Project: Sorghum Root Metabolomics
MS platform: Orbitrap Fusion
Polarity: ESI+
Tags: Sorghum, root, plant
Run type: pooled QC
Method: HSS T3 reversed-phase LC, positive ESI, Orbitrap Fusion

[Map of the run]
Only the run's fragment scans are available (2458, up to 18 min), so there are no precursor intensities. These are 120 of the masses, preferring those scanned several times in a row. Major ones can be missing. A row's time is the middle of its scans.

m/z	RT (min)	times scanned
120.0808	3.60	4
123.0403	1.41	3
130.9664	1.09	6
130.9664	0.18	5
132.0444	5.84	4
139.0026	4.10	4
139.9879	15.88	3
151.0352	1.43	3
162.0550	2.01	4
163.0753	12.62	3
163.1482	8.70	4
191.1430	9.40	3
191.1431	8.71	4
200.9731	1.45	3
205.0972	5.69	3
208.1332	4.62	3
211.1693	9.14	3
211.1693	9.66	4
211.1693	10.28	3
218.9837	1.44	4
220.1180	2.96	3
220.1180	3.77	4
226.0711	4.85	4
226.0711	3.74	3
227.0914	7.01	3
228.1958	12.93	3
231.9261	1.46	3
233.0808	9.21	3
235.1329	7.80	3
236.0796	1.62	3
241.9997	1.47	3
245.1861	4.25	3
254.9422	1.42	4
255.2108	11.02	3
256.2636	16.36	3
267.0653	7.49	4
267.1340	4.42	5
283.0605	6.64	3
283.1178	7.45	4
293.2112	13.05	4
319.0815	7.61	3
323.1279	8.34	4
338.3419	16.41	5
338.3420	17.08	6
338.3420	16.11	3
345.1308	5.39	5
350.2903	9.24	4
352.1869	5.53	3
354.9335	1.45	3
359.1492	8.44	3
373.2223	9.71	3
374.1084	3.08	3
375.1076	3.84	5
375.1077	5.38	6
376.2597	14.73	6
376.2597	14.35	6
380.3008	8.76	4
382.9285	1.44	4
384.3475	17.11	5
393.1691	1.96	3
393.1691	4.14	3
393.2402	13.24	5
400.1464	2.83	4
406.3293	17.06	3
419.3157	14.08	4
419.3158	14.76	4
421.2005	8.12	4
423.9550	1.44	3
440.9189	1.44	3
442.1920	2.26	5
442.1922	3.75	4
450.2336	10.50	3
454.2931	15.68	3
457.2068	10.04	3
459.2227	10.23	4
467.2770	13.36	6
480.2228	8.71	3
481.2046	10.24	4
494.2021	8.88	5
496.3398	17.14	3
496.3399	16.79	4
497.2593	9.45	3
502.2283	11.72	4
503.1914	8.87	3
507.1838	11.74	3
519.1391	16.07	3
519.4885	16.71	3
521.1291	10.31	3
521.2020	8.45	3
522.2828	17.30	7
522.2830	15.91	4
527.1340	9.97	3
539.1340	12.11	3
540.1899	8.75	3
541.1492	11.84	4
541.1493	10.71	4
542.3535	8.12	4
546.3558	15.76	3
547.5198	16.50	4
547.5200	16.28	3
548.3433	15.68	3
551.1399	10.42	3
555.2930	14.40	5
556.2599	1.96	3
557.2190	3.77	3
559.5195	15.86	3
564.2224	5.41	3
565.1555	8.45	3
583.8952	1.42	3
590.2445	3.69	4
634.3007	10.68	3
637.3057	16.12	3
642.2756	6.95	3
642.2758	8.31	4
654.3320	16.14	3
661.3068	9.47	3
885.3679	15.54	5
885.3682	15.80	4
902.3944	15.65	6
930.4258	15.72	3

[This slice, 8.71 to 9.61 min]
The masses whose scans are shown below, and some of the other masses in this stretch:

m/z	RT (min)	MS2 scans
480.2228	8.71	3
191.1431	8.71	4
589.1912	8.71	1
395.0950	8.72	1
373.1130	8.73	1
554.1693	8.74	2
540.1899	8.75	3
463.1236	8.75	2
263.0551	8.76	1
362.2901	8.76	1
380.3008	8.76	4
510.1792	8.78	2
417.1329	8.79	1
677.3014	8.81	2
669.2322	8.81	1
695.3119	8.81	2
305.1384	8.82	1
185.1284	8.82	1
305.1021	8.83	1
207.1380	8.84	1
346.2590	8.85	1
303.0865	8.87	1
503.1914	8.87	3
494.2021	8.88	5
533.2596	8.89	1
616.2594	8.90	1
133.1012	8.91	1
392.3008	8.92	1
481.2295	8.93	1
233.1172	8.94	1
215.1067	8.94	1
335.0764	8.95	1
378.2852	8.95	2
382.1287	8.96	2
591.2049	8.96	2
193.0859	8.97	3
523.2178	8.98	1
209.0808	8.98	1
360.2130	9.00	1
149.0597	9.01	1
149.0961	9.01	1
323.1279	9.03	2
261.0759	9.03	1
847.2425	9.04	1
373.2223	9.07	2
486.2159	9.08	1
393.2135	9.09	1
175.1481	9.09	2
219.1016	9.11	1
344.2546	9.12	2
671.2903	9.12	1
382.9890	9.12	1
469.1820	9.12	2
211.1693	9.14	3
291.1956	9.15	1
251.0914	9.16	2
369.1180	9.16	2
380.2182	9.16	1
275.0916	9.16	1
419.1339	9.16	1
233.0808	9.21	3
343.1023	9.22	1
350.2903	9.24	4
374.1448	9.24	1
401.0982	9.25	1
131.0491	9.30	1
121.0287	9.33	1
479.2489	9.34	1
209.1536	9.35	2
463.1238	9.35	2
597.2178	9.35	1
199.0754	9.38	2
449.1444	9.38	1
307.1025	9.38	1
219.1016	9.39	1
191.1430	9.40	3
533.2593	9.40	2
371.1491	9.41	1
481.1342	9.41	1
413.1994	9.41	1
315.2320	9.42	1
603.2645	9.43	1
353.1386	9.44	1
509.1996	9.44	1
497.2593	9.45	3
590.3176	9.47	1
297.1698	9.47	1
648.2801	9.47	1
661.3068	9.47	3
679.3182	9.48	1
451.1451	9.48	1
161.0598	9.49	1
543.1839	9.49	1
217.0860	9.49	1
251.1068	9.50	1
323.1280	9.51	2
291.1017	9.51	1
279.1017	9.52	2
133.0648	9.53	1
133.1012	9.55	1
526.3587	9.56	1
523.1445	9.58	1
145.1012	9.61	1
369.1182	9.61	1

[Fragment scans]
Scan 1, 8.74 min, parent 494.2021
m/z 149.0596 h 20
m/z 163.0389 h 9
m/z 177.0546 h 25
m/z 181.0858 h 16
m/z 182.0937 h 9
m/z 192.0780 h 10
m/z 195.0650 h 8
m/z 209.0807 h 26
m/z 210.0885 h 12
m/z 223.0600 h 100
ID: Likely formula C24H28O10 ([M+NH4]+, ion C24H32NO10+). Estimated probability 0.99.
Peak assignments:
149.0596 = C9H9O2+
163.0389 = C9H7O3+
177.0546 = C10H9O3+
181.0858 = C10H13O3+
192.0780 = C11H12O3+•
195.0650 = C10H11O4+
209.0807 = C11H13O4+
210.0885 = C11H14O4+•
223.0600 = C11H11O5+
Structure candidates for C24H28O10 [M+NH4]+, most likely first:
COc1cc(C(=O)C(COC(C)=O)Oc2c(OC)cc(C)cc2OC)cc(OC)c1OC(C)=O (8%)
COc1cc(C(OC(C)=O)C(C)Oc2c(OC)cc(C=CC(=O)O)cc2OC)cc(OC)c1O (in silico) (4%)
other (88%)

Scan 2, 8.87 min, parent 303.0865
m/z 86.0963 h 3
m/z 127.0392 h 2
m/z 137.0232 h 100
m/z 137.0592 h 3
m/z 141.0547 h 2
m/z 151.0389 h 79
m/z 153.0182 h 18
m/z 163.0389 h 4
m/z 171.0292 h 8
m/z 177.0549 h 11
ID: Likely formula C16H14O6 ([M+H]+, ion C16H15O6+). Estimated probability 0.99.
Peak assignments:
137.0232 = C7H5O3+
151.0389 = C8H7O3+
153.0182 = C7H5O4+
177.0549 = C10H9O3+

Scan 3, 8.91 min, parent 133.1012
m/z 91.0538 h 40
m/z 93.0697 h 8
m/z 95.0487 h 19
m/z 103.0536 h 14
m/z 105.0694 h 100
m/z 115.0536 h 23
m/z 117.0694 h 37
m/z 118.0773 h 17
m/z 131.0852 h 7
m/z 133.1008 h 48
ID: Ion formula C10H13+; adduct and structure open. Estimated probability 1.00. Class: Benzene and substituted derivatives. May be an in-source fragment.
Peak assignments:
91.0538 = C7H7+ loss of C3H6
93.0697 = C7H9+ loss of C3H4
103.0536 = C8H7+ loss of C2H6
105.0694 = C8H9+ loss of C2H4
117.0694 = C9H9+ loss of CH4
118.0773 = C9H10+•
133.1008 = C10H13+ precursor

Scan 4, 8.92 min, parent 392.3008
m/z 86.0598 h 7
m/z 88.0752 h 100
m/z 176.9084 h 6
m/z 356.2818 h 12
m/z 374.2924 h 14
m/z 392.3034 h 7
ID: Likely formula C20H41NO6 ([M+H]+, ion C20H42NO6+). Estimated probability 0.90.
Peak assignments:
86.0598 = C4H8NO+
88.0752 = C4H10NO+
392.3034 = C20H42NO6+ precursor

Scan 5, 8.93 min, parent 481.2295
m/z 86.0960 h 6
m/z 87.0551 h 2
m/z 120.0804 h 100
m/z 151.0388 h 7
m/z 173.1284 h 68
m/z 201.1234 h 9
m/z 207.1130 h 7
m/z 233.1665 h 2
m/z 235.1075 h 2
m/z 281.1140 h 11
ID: Likely formula C22H32N4O8 ([M+H]+, ion C22H33N4O8+). Estimated probability 0.99. Class: Polypeptides.
Peak assignments:
86.0960 = C5H12N+
120.0804 = C8H10N+
151.0388 = C8H7O3+
173.1284 = C8H17N2O2+
201.1234 = C9H17N2O3+
207.1130 = C11H15N2O2+
Structure candidates for C22H32N4O8 [M+H]+, most likely first:
CC(C)CC(NC(=O)C(N)CO)C(=O)NC(Cc1ccccc1)C(=O)NC(CC(=O)O)C(=O)O (in silico) (15%)
CCC(C)C(NC(=O)C(N)CO)C(=O)NC(Cc1ccccc1)C(=O)NC(CC(=O)O)C(=O)O (in silico) (6%)
other (79%)

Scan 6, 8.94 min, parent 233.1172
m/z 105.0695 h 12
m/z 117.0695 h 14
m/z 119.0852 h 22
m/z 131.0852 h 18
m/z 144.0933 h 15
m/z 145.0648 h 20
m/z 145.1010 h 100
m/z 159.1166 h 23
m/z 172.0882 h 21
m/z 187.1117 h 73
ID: Likely formula C14H16O3 ([M+H]+, ion C14H17O3+). Estimated probability 0.92.
Peak assignments:
105.0695 = C8H9+
117.0695 = C9H9+
119.0852 = C9H11+
131.0852 = C10H11+
144.0933 = C11H12+•
145.0648 = C10H9O+ loss of C4H8O2
145.1010 = C11H13+ loss of C3H4O3
159.1166 = C12H15+ loss of C2H2O3
172.0882 = C12H12O+•
187.1117 = C13H15O+ loss of CH2O2

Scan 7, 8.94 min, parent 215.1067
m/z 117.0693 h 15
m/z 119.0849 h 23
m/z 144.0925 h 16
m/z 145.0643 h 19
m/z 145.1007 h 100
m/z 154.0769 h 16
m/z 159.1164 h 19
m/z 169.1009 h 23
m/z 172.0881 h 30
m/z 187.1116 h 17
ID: Comes out with scan 6, and the two masses fit one molecule, C14H16O3, as [M+H]+ there and [M+H-H2O]+ here. The ion is then C14H15O2+.
Peak assignments:
117.0693 = C9H9+ loss of C5H6O2
119.0849 = C9H11+ loss of C5H4O2
144.0925 = C11H12+•
145.0643 = C10H9O+ loss of C4H6O
145.1007 = C11H13+ loss of C3H2O2
154.0769 = C12H10+•
159.1164 = C12H15+ loss of C2O2
169.1009 = C13H13+ loss of CH2O2
172.0881 = C12H12O+•
187.1116 = C13H15O+ loss of CO

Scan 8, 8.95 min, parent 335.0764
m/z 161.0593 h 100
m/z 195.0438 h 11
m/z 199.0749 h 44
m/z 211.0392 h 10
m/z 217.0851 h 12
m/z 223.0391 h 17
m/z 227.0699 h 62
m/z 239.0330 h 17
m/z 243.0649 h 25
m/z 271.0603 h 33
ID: Likely formula C16H14O8 ([M+H]+, ion C16H15O8+). Estimated probability 0.92.
Peak assignments:
161.0593 = C10H9O2+
195.0438 = C13H7O2+
199.0749 = C13H11O2+
217.0851 = C13H13O3+
227.0699 = C14H11O3+
243.0649 = C14H11O4+ loss of C2H4O4

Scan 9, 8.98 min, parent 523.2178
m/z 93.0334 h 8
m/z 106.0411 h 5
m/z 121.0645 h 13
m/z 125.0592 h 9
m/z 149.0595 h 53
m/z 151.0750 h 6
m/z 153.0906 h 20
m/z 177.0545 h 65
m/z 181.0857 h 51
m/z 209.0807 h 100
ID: Tentative composition C26H35O11+. Estimated probability 0.86.
Peak assignments:
93.0334 = C6H5O+
121.0645 = C8H9O+
125.0592 = C7H9O2+
149.0595 = C9H9O2+
151.0750 = C9H11O2+
153.0906 = C9H13O2+
177.0545 = C10H9O3+
181.0857 = C10H13O3+
209.0807 = C11H13O4+

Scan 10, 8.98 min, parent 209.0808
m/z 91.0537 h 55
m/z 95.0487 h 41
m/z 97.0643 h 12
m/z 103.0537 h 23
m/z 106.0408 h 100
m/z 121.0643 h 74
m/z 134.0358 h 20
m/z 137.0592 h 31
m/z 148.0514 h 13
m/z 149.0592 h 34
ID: Ion formula C11H13O4+; adduct and structure open. Estimated probability 1.00.
Peak assignments:
91.0537 = C7H7+
95.0487 = C6H7O+
97.0643 = C6H9O+
103.0537 = C8H7+
106.0408 = C7H6O+•
121.0643 = C8H9O+ loss of C3H4O3
134.0358 = C8H6O2+•
137.0592 = C8H9O2+ loss of C3H4O2
148.0514 = C9H8O2+•
149.0592 = C9H9O2+ loss of C2H4O2

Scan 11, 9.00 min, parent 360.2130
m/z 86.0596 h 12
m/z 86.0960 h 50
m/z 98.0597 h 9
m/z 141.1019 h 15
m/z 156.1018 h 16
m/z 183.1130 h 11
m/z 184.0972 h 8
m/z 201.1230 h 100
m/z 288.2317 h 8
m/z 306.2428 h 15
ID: Likely formula C16H29N3O6 ([M+H]+, ion C16H30N3O6+). Estimated probability 0.95.
Peak assignments:
86.0596 = C4H8NO+
86.0960 = C5H12N+
98.0597 = C5H8NO+
141.1019 = C7H13N2O+
156.1018 = C8H14NO2+
183.1130 = C9H15N2O2+
201.1230 = C9H17N2O3+
Structure candidates for C16H29N3O6 [M+H]+, most likely first:
Asp-Ile-Ile, CCC(C)C(NC(=O)C(NC(=O)C(N)CC(=O)O)C(C)CC)C(=O)O (11%)
Asp-Leu-Ile, CCC(C)C(NC(=O)C(CC(C)C)NC(=O)C(N)CC(=O)O)C(=O)O (8%)
Asp-Leu-Leu, CC(C)CC(NC(=O)C(CC(C)C)NC(=O)C(N)CC(=O)O)C(=O)O (7%)
Asp-Ile-Leu, CCC(C)C(NC(=O)C(N)CC(=O)O)C(=O)NC(CC(C)C)C(=O)O (7%)
other (67%)

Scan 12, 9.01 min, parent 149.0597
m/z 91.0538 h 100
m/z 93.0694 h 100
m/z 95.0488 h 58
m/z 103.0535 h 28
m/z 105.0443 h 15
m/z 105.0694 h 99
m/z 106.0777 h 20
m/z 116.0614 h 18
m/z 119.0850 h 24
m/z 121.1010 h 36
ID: Ion formula C9H9O2+; adduct and structure open. Estimated probability 1.00.
Peak assignments:
91.0538 = C7H7+ loss of C2H2O2
93.0694 = C7H9+ loss of C2O2
95.0488 = C6H7O+ loss of C3H2O
103.0535 = C8H7+ loss of CH2O2
105.0694 = C8H9+ loss of CO2

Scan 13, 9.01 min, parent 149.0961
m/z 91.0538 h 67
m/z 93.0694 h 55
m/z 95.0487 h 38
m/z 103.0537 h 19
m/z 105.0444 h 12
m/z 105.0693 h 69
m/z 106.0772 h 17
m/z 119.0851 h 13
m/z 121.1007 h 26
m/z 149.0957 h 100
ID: Ion formula C10H13O+; adduct and structure open. Estimated probability 1.00.
Peak assignments:
91.0538 = C7H7+ loss of C3H6O
93.0694 = C7H9+ loss of C3H4O
95.0487 = C6H7O+ loss of C4H6
103.0537 = C8H7+ loss of C2H6O
105.0693 = C8H9+ loss of C2H4O
106.0772 = C8H10+•
119.0851 = C9H11+ loss of CH2O
121.1007 = C9H13+ loss of CO
149.0957 = C10H13O+ precursor

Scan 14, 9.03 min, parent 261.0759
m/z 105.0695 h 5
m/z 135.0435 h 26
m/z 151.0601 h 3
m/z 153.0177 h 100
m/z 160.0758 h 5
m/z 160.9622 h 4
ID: Likely formula C14H12O5 ([M+H]+, ion C14H13O5+). Estimated probability 0.99.
Peak assignments:
105.0695 = C8H9+
135.0435 = C8H7O2+
153.0177 = C7H5O4+
Structure candidates for C14H12O5 [M+H]+, most likely first:
(4-methoxyphenyl)-(2,3,4-trihydroxyphenyl)methanone, COc1ccc(C(=O)c2ccc(O)c(O)c2O)cc1 (13%)
(4-methoxyphenyl)-(2,4,6-trihydroxyphenyl)methanone, COc1ccc(C(=O)c2c(O)cc(O)cc2O)cc1 (7%)
(3-methoxyphenyl)-(2,4,6-trihydroxyphenyl)methanone, COc1cccc(C(=O)c2c(O)cc(O)cc2O)c1 (5%)
other (75%)

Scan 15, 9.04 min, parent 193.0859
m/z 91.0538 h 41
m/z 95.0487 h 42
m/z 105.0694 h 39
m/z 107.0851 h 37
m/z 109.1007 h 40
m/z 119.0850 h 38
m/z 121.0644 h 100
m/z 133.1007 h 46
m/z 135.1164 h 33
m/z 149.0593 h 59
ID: Ion formula C11H13O3+; adduct and structure open. Estimated probability 1.00.
Peak assignments:
91.0538 = C7H7+
95.0487 = C6H7O+ loss of C5H6O2
105.0694 = C8H9+ loss of C3H4O3
107.0851 = C8H11+ loss of C3H2O3
109.1007 = C8H13+ loss of C3O3
119.0850 = C9H11+ loss of C2H2O3
121.0644 = C8H9O+ loss of C3H4O2
149.0593 = C9H9O2+ loss of C2H4O

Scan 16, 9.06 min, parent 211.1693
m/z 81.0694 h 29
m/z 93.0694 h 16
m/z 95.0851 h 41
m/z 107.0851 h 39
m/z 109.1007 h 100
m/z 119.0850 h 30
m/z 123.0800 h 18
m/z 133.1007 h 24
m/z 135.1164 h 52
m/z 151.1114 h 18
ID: Ion formula C13H23O2+; adduct and structure open. Estimated probability 1.00.
Peak assignments:
81.0694 = C6H9+
93.0694 = C7H9+
95.0851 = C7H11+
107.0851 = C8H11+
109.1007 = C8H13+
123.0800 = C8H11O+ loss of C5H12O
133.1007 = C10H13+
135.1164 = C10H15+ loss of C3H8O2
151.1114 = C10H15O+ loss of C3H8O

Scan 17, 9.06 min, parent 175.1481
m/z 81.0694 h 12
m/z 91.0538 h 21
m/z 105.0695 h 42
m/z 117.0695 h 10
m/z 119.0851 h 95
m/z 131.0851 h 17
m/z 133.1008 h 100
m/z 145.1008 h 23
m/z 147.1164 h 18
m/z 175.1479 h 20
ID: Ion formula C13H19+; adduct and structure open. Estimated probability 1.00.
Peak assignments:
81.0694 = C6H9+ loss of C7H10
91.0538 = C7H7+ loss of C6H12
105.0695 = C8H9+ loss of C5H10
117.0695 = C9H9+ loss of C4H10
119.0851 = C9H11+ loss of C4H8
131.0851 = C10H11+ loss of C3H8
133.1008 = C10H13+ loss of C3H6
145.1008 = C11H13+ loss of C2H6
147.1164 = C11H15+ loss of C2H4
175.1479 = C13H19+ precursor
Structure candidates for C13H20O [M+H-H2O]+, most likely first:
2,5,5-trimethyl-1,3,6,7-tetrahydronaphthalen-2-ol, CC1(O)CC=C2C(=CCCC2(C)C)C1 (12%)
CC1=CC2=CC(O)CC(C)(C)C2CC1 (in silico) (3%)
other (85%)

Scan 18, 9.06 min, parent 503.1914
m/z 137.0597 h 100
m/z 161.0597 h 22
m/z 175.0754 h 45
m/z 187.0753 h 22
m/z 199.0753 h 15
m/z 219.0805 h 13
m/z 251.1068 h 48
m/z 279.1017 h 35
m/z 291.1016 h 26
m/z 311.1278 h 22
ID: [M+H-H2O]+ of Dehydrodiconiferyl alcohol 4-O-beta-D-glucopyranoside (C26H32O11); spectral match. COc1cc(C2Oc3c(OC)cc(C=CCO)cc3C2CO)ccc1OC1OC(CO)C(O)C(O)C1O Stereochemistry is not determined.
Peak assignments:
137.0597 = C8H9O2+
161.0597 = C10H9O2+
175.0754 = C11H11O2+
187.0753 = C12H11O2+
199.0753 = C13H11O2+
219.0805 = C16H11O+

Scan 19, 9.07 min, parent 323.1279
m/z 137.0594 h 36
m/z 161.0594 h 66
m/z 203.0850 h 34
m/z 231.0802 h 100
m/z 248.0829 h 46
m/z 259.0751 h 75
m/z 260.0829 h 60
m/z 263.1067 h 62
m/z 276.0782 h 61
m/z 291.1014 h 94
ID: Ion formula C20H19O4+; adduct and structure open. Estimated probability 1.00.
Peak assignments:
137.0594 = C8H9O2+
161.0594 = C10H9O2+
203.0850 = C16H11+
231.0802 = C17H11O+ loss of C3H8O3
248.0829 = C17H12O2+•
259.0751 = C18H11O2+
260.0829 = C18H12O2+•
291.1014 = C19H15O3+ loss of CH4O

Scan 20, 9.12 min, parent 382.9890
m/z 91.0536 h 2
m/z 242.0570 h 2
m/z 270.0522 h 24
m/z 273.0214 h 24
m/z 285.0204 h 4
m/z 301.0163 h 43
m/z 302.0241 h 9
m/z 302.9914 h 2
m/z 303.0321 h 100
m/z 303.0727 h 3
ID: Likely formula C15H10O8S2 ([M+H]+, ion C15H11O8S2+). Estimated probability 0.91.
Peak assignments:
270.0522 = C15H10O5+•
273.0214 = C14H9O4S+
285.0204 = C15H9O4S+ loss of H2O4S
301.0163 = C15H9O5S+ loss of H2O3S
303.0321 = C15H11O5S+ loss of SO3

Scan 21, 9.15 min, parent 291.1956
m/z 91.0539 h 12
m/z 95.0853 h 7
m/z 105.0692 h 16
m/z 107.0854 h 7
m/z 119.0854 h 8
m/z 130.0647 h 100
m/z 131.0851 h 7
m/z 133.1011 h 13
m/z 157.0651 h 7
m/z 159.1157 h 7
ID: Ion formula C18H27O3+; adduct and structure open. Some main peaks are unassigned, so the spectrum may be mixed.

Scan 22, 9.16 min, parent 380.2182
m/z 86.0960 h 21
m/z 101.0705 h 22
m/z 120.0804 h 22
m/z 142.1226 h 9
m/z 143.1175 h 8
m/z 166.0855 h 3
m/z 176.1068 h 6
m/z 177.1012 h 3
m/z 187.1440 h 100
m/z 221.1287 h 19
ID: Likely formula C19H29N3O5 ([M+H]+, ion C19H30N3O5+). Estimated probability 0.96.
Peak assignments:
86.0960 = C5H12N+
101.0705 = C4H9N2O+
120.0804 = C8H10N+
142.1226 = C8H16NO+
143.1175 = C7H15N2O+
176.1068 = C11H14NO+
187.1440 = C9H19N2O2+
Structure candidates for C19H29N3O5 [M+H]+, most likely first:
Thr-Ile-Phe, CCC(C)C(NC(=O)C(N)C(C)O)C(=O)NC(Cc1ccccc1)C(=O)O (44%)
Thr-Leu-Phe, CC(C)CC(NC(=O)C(N)C(C)O)C(=O)NC(Cc1ccccc1)C(=O)O (7%)
other (49%)

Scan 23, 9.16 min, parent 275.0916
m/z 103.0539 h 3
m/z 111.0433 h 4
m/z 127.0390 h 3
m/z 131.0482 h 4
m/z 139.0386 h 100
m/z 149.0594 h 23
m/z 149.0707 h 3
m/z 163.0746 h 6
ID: Likely formula C15H14O5 ([M+H]+, ion C15H15O5+). Estimated probability 0.88.
Peak assignments:
131.0482 = C9H7O+
139.0386 = C7H7O3+
149.0594 = C9H9O2+
163.0746 = C10H11O2+
Structure candidates for C15H14O5 [M+H]+, most likely first:
Luteoliflavan, Oc1cc(O)c2c(c1)OC(c1ccc(O)c(O)c1)CC2 (13%)
Afzelechin, Oc1ccc(C2Oc3cc(O)cc(O)c3CC2O)cc1 (3%)
other (84%)

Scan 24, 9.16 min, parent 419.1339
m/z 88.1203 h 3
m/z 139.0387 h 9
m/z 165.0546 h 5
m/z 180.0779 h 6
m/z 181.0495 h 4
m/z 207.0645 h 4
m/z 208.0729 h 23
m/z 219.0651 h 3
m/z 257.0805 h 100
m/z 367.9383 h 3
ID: Likely formula C21H22O9 ([M+H]+, ion C21H23O9+). Estimated probability 0.84.
Peak assignments:
139.0387 = C7H7O3+
165.0546 = C9H9O3+
181.0495 = C9H9O4+
208.0729 = C11H12O4+•
257.0805 = C15H13O4+

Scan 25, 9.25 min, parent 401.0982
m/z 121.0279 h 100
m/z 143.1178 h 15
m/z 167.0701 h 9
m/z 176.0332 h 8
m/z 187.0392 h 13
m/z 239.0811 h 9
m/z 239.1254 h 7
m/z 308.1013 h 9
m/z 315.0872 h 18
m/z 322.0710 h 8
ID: Small ions: 167.0701 C9H11O3+, 143.1178 C7H15N2O+. Formula: undetermined. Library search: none.

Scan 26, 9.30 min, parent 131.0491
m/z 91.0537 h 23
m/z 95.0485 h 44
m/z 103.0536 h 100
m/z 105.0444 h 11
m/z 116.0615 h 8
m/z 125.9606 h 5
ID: Ion formula C9H7O+; adduct and structure open. Estimated probability 1.00.
Peak assignments:
103.0536 = C8H7+ loss of CO

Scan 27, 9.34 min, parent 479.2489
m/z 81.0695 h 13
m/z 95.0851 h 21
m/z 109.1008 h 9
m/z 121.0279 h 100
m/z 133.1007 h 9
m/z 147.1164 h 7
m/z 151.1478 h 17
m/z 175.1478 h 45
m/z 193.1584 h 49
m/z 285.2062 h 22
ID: Ion formula C22H39O11+; adduct and structure open. This ion alone may not settle the call. Estimated probability 0.90.
Peak assignments:
81.0695 = C6H9+
95.0851 = C7H11+
109.1008 = C8H13+
121.0279 = C7H5O2+
133.1007 = C10H13+
147.1164 = C11H15+
151.1478 = C11H19+
175.1478 = C13H19+
193.1584 = C13H21O+

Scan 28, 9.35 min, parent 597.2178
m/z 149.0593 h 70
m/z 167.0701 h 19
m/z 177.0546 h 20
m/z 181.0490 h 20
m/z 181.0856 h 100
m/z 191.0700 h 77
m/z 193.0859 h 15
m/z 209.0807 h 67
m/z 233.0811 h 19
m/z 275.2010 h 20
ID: Ion formula C28H37O14+; adduct and structure open. Estimated probability 1.00.
Peak assignments:
149.0593 = C9H9O2+
167.0701 = C9H11O3+
177.0546 = C10H9O3+
181.0490 = C9H9O4+
181.0856 = C10H13O3+
191.0700 = C11H11O3+
193.0859 = C11H13O3+
209.0807 = C11H13O4+

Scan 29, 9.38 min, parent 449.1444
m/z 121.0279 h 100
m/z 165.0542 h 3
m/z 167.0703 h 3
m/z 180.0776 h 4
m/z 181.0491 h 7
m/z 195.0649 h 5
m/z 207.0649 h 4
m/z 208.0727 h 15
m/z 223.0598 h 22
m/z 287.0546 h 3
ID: Likely formula C22H24O10 ([M+H]+, ion C22H25O10+). Estimated probability 0.70.
Peak assignments:
121.0279 = C7H5O2+
181.0491 = C9H9O4+
195.0649 = C10H11O4+
207.0649 = C11H11O4+
208.0727 = C11H12O4+•
223.0598 = C11H11O5+

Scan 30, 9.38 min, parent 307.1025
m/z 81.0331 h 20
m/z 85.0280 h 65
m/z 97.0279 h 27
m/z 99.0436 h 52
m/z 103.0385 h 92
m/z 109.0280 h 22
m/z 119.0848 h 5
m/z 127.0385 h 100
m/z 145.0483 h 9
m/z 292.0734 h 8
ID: Ion formula C12H19O9+; adduct and structure open. Estimated probability 1.00.
Peak assignments:
81.0331 = C5H5O+
85.0280 = C4H5O2+
97.0279 = C5H5O2+
99.0436 = C5H7O2+
103.0385 = C4H7O3+
109.0280 = C6H5O2+
119.0848 = C9H11+
127.0385 = C6H7O3+
145.0483 = C6H9O4+

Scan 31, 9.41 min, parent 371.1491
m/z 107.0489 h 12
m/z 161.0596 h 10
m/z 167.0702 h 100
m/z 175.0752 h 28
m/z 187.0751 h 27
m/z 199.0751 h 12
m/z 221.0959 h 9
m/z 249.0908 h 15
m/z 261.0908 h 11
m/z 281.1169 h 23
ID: Tentative composition C21H23O6+. Estimated probability 0.88.
Peak assignments:
107.0489 = C7H7O+
161.0596 = C10H9O2+
167.0702 = C9H11O3+
175.0752 = C11H11O2+
187.0751 = C12H11O2+
199.0751 = C13H11O2+
221.0959 = C16H13O+
249.0908 = C17H13O2+
261.0908 = C18H13O2+
281.1169 = C18H17O3+ loss of C3H6O3

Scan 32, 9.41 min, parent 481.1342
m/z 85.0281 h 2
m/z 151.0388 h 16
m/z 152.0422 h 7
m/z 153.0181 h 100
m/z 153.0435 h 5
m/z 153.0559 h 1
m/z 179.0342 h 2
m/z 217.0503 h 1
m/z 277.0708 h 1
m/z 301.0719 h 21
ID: Ion formula C22H25O12+; adduct and structure open. Estimated probability 0.97.
Peak assignments:
151.0388 = C8H7O3+
153.0181 = C7H5O4+

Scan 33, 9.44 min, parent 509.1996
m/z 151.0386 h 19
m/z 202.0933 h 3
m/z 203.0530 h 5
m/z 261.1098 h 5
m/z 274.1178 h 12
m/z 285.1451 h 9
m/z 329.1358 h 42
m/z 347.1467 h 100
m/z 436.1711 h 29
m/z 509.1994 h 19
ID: Likely formula C23H34O11 ([M+Na]+, ion C23H34NaO11+). Estimated probability 0.91.
Peak assignments:
151.0386 = C8H7O3+
285.1451 = C16H22NaO3+
347.1467 = C19H23O6+
436.1711 = C22H28O9+•
509.1994 = C23H34NaO11+ precursor

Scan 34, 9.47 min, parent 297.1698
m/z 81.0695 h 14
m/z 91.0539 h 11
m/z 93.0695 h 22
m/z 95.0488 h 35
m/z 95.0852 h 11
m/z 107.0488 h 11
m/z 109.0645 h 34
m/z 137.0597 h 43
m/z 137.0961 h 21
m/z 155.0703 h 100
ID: Ion formula C16H25O5+; adduct and structure open. Estimated probability 0.99.
Peak assignments:
81.0695 = C6H9+
91.0539 = C7H7+
93.0695 = C7H9+
95.0488 = C6H7O+
95.0852 = C7H11+
107.0488 = C7H7O+
109.0645 = C7H9O+
137.0597 = C8H9O2+
137.0961 = C9H13O+
155.0703 = C8H11O3+

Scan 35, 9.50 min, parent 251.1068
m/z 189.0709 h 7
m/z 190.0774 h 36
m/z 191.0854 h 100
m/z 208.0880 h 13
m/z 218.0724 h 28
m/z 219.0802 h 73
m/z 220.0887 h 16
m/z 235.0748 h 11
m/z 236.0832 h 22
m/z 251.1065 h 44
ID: Ion formula C17H15O2+; adduct and structure open. Estimated probability 1.00.
Peak assignments:
190.0774 = C15H10+•
191.0854 = C15H11+ loss of C2H4O2
208.0880 = C15H12O+•
218.0724 = C16H10O+•
219.0802 = C16H11O+ loss of CH4O
235.0748 = C16H11O2+ loss of CH4
236.0832 = C16H12O2+•
251.1065 = C17H15O2+ precursor

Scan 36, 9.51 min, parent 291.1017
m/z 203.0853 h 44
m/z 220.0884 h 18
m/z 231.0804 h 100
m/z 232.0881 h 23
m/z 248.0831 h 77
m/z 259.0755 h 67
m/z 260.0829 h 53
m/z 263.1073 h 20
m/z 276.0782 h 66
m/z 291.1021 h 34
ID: Ion formula C19H15O3+; adduct and structure open. Estimated probability 1.00.
Peak assignments:
203.0853 = C16H11+ loss of C3H4O3
220.0884 = C16H12O+•
231.0804 = C17H11O+ loss of C2H4O2
232.0881 = C17H12O+•
248.0831 = C17H12O2+•
260.0829 = C18H12O2+•
291.1021 = C19H15O3+ precursor

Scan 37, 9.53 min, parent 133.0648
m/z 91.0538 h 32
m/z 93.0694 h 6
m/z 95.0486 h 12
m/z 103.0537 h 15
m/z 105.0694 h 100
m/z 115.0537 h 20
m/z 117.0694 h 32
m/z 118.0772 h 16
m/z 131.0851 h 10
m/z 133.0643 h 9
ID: Ion formula C9H9O+; adduct and structure open. Estimated probability 1.00.
Peak assignments:
91.0538 = C7H7+ loss of C2H2O
95.0486 = C6H7O+ loss of C3H2
103.0537 = C8H7+ loss of CH2O
105.0694 = C8H9+ loss of CO
115.0537 = C9H7+ loss of H2O
133.0643 = C9H9O+ precursor

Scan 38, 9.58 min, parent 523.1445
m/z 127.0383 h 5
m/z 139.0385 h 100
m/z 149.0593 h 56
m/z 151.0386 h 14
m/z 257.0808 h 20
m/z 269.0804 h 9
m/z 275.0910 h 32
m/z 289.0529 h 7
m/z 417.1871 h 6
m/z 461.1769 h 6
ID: Likely formula C24H26O13 ([M+H]+, ion C24H27O13+). Estimated probability 0.95.
Peak assignments:
127.0383 = C6H7O3+
139.0385 = C7H7O3+
149.0593 = C9H9O2+
151.0386 = C8H7O3+
257.0808 = C15H13O4+
269.0804 = C16H13O4+
275.0910 = C15H15O5+
Structure candidates for C24H26O13 [M+H]+, most likely first:
O=C(O)CC(=O)OCC1OC(Oc2cc(O)c3c(c2)OC(c2ccc(O)cc2)C(O)C3)C(O)C(O)C1O (in silico) (13%)
O=C(O)CC(=O)OCC1OC(OC2Cc3c(O)cc(O)cc3OC2c2ccc(O)cc2)C(O)C(O)C1O (in silico) (4%)
other (83%)

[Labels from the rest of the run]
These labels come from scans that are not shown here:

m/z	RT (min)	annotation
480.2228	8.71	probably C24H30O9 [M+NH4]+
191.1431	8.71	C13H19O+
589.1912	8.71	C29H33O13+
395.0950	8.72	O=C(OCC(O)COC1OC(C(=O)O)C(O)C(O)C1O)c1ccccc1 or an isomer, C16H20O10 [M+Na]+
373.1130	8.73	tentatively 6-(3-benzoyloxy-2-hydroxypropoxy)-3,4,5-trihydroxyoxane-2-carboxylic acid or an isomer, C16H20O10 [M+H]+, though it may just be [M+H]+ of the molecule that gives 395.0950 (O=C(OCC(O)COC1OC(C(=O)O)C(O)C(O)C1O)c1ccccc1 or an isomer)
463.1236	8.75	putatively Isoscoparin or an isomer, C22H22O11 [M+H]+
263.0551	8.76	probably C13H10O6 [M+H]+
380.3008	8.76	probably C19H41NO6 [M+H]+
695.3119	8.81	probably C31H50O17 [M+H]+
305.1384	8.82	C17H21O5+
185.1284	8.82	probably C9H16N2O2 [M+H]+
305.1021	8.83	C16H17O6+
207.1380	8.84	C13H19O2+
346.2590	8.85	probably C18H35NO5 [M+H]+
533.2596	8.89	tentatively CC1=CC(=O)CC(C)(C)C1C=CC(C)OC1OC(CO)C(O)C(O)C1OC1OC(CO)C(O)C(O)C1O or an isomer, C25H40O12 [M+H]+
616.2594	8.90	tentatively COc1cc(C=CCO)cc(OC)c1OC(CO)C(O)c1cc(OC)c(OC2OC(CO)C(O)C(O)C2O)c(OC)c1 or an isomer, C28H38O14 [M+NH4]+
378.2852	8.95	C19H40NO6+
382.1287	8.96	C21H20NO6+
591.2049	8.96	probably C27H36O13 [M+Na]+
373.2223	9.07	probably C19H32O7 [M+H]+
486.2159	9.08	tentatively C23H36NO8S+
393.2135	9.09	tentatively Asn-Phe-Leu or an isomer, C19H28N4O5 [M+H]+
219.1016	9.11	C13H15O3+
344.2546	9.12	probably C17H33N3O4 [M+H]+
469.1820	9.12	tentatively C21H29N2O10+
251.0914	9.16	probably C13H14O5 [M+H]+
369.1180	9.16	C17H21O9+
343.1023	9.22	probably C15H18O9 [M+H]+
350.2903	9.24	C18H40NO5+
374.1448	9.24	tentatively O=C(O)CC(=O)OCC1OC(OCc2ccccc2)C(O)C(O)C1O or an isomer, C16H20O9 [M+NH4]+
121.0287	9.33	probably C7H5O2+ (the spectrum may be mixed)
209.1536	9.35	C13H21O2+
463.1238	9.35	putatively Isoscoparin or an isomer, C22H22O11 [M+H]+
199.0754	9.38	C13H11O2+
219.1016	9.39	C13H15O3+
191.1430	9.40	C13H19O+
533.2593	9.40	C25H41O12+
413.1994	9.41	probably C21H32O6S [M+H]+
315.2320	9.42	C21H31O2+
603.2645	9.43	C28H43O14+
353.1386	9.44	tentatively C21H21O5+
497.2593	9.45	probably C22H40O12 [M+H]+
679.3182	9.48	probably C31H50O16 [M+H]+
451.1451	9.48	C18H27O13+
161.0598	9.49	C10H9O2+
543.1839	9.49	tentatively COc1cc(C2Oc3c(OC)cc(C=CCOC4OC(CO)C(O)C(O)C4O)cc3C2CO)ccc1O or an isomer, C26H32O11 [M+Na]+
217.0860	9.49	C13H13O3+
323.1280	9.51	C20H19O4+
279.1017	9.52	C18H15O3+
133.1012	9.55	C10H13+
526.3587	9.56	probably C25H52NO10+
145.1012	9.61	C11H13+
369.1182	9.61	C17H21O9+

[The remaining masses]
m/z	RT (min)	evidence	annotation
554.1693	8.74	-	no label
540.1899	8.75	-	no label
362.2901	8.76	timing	probably [M+H-H2O]+ of the molecule that gives 380.3008 (C19H41NO6)
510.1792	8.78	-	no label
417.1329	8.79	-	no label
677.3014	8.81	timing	probably [M+H-H2O]+ of the molecule that gives 695.3119 (C31H50O17)
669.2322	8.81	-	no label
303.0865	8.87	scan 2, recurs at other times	probably C16H14O6 [M+H]+ (perhaps background, or a peak's tail)
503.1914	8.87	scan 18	putatively Dehydrodiconiferyl alcohol 4-O-beta-D-glucopyranoside or an isomer, C26H32O11 [M+H-H2O]+
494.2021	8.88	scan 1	probably C24H28O10 [M+NH4]+
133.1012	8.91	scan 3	C10H13+
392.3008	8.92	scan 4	probably C20H41NO6 [M+H]+
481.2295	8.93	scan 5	probably C22H32N4O8 [M+H]+
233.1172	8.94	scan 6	probably C14H16O3 [M+H]+
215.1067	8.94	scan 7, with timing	probably [M+H-H2O]+ of the molecule that gives 233.1172 (C14H16O3)
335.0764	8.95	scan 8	probably C16H14O8 [M+H]+
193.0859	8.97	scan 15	C11H13O3+
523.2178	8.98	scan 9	tentatively C26H35O11+
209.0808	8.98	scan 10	C11H13O4+
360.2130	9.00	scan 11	probably C16H29N3O6 [M+H]+
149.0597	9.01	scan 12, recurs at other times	C9H9O2+ (perhaps background, or a peak's tail)
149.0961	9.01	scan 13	C10H13O+
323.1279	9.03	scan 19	C20H19O4+
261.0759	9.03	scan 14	probably C14H12O5 [M+H]+
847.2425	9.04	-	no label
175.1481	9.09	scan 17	C13H19+
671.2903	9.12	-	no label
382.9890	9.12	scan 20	probably C15H10O8S2 [M+H]+
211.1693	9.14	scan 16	C13H23O2+
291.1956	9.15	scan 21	probably C18H27O3+ (the spectrum may be mixed)
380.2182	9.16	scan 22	probably C19H29N3O5 [M+H]+
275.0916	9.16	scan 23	probably C15H14O5 [M+H]+
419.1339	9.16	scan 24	probably C21H22O9 [M+H]+
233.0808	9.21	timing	probably [M+H-H2O]+ of the molecule that gives 251.0914 (C13H14O5)
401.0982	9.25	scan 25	no label
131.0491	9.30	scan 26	C9H7O+
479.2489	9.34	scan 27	probably C22H39O11+
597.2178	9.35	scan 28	C28H37O14+
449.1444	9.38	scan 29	probably C22H24O10 [M+H]+
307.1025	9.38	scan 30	C12H19O9+
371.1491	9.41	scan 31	tentatively C21H23O6+
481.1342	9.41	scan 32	C22H25O12+
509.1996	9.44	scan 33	probably C23H34O11 [M+Na]+
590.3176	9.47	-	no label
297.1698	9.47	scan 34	C16H25O5+
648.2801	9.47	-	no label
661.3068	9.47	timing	probably [M+H-H2O]+ of the molecule that gives 679.3182 (C31H50O16)
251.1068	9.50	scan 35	C17H15O2+
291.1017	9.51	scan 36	C19H15O3+
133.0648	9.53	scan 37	C9H9O+
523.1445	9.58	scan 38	probably C24H26O13 [M+H]+

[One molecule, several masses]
- At 8.76 min, 2 masses probably come from one molecule, C19H41NO6: 380.3008 [M+H]+ and 362.2901 [M+H-H2O]+.
- At 8.81 min, 2 masses probably come from one molecule, C31H50O17: 695.3119 [M+H]+ and 677.3014 [M+H-H2O]+.
- At 8.94 min, 2 masses probably come from one molecule, C14H16O3: 233.1172 [M+H]+ and 215.1067 [M+H-H2O]+.
- At 9.16 min, 2 masses probably come from one molecule, C13H14O5: 251.0914 [M+H]+ and 233.0808 [M+H-H2O]+.
- At 9.48 min, 2 masses probably come from one molecule, C31H50O16: 679.3182 [M+H]+ and 661.3068 [M+H-H2O]+.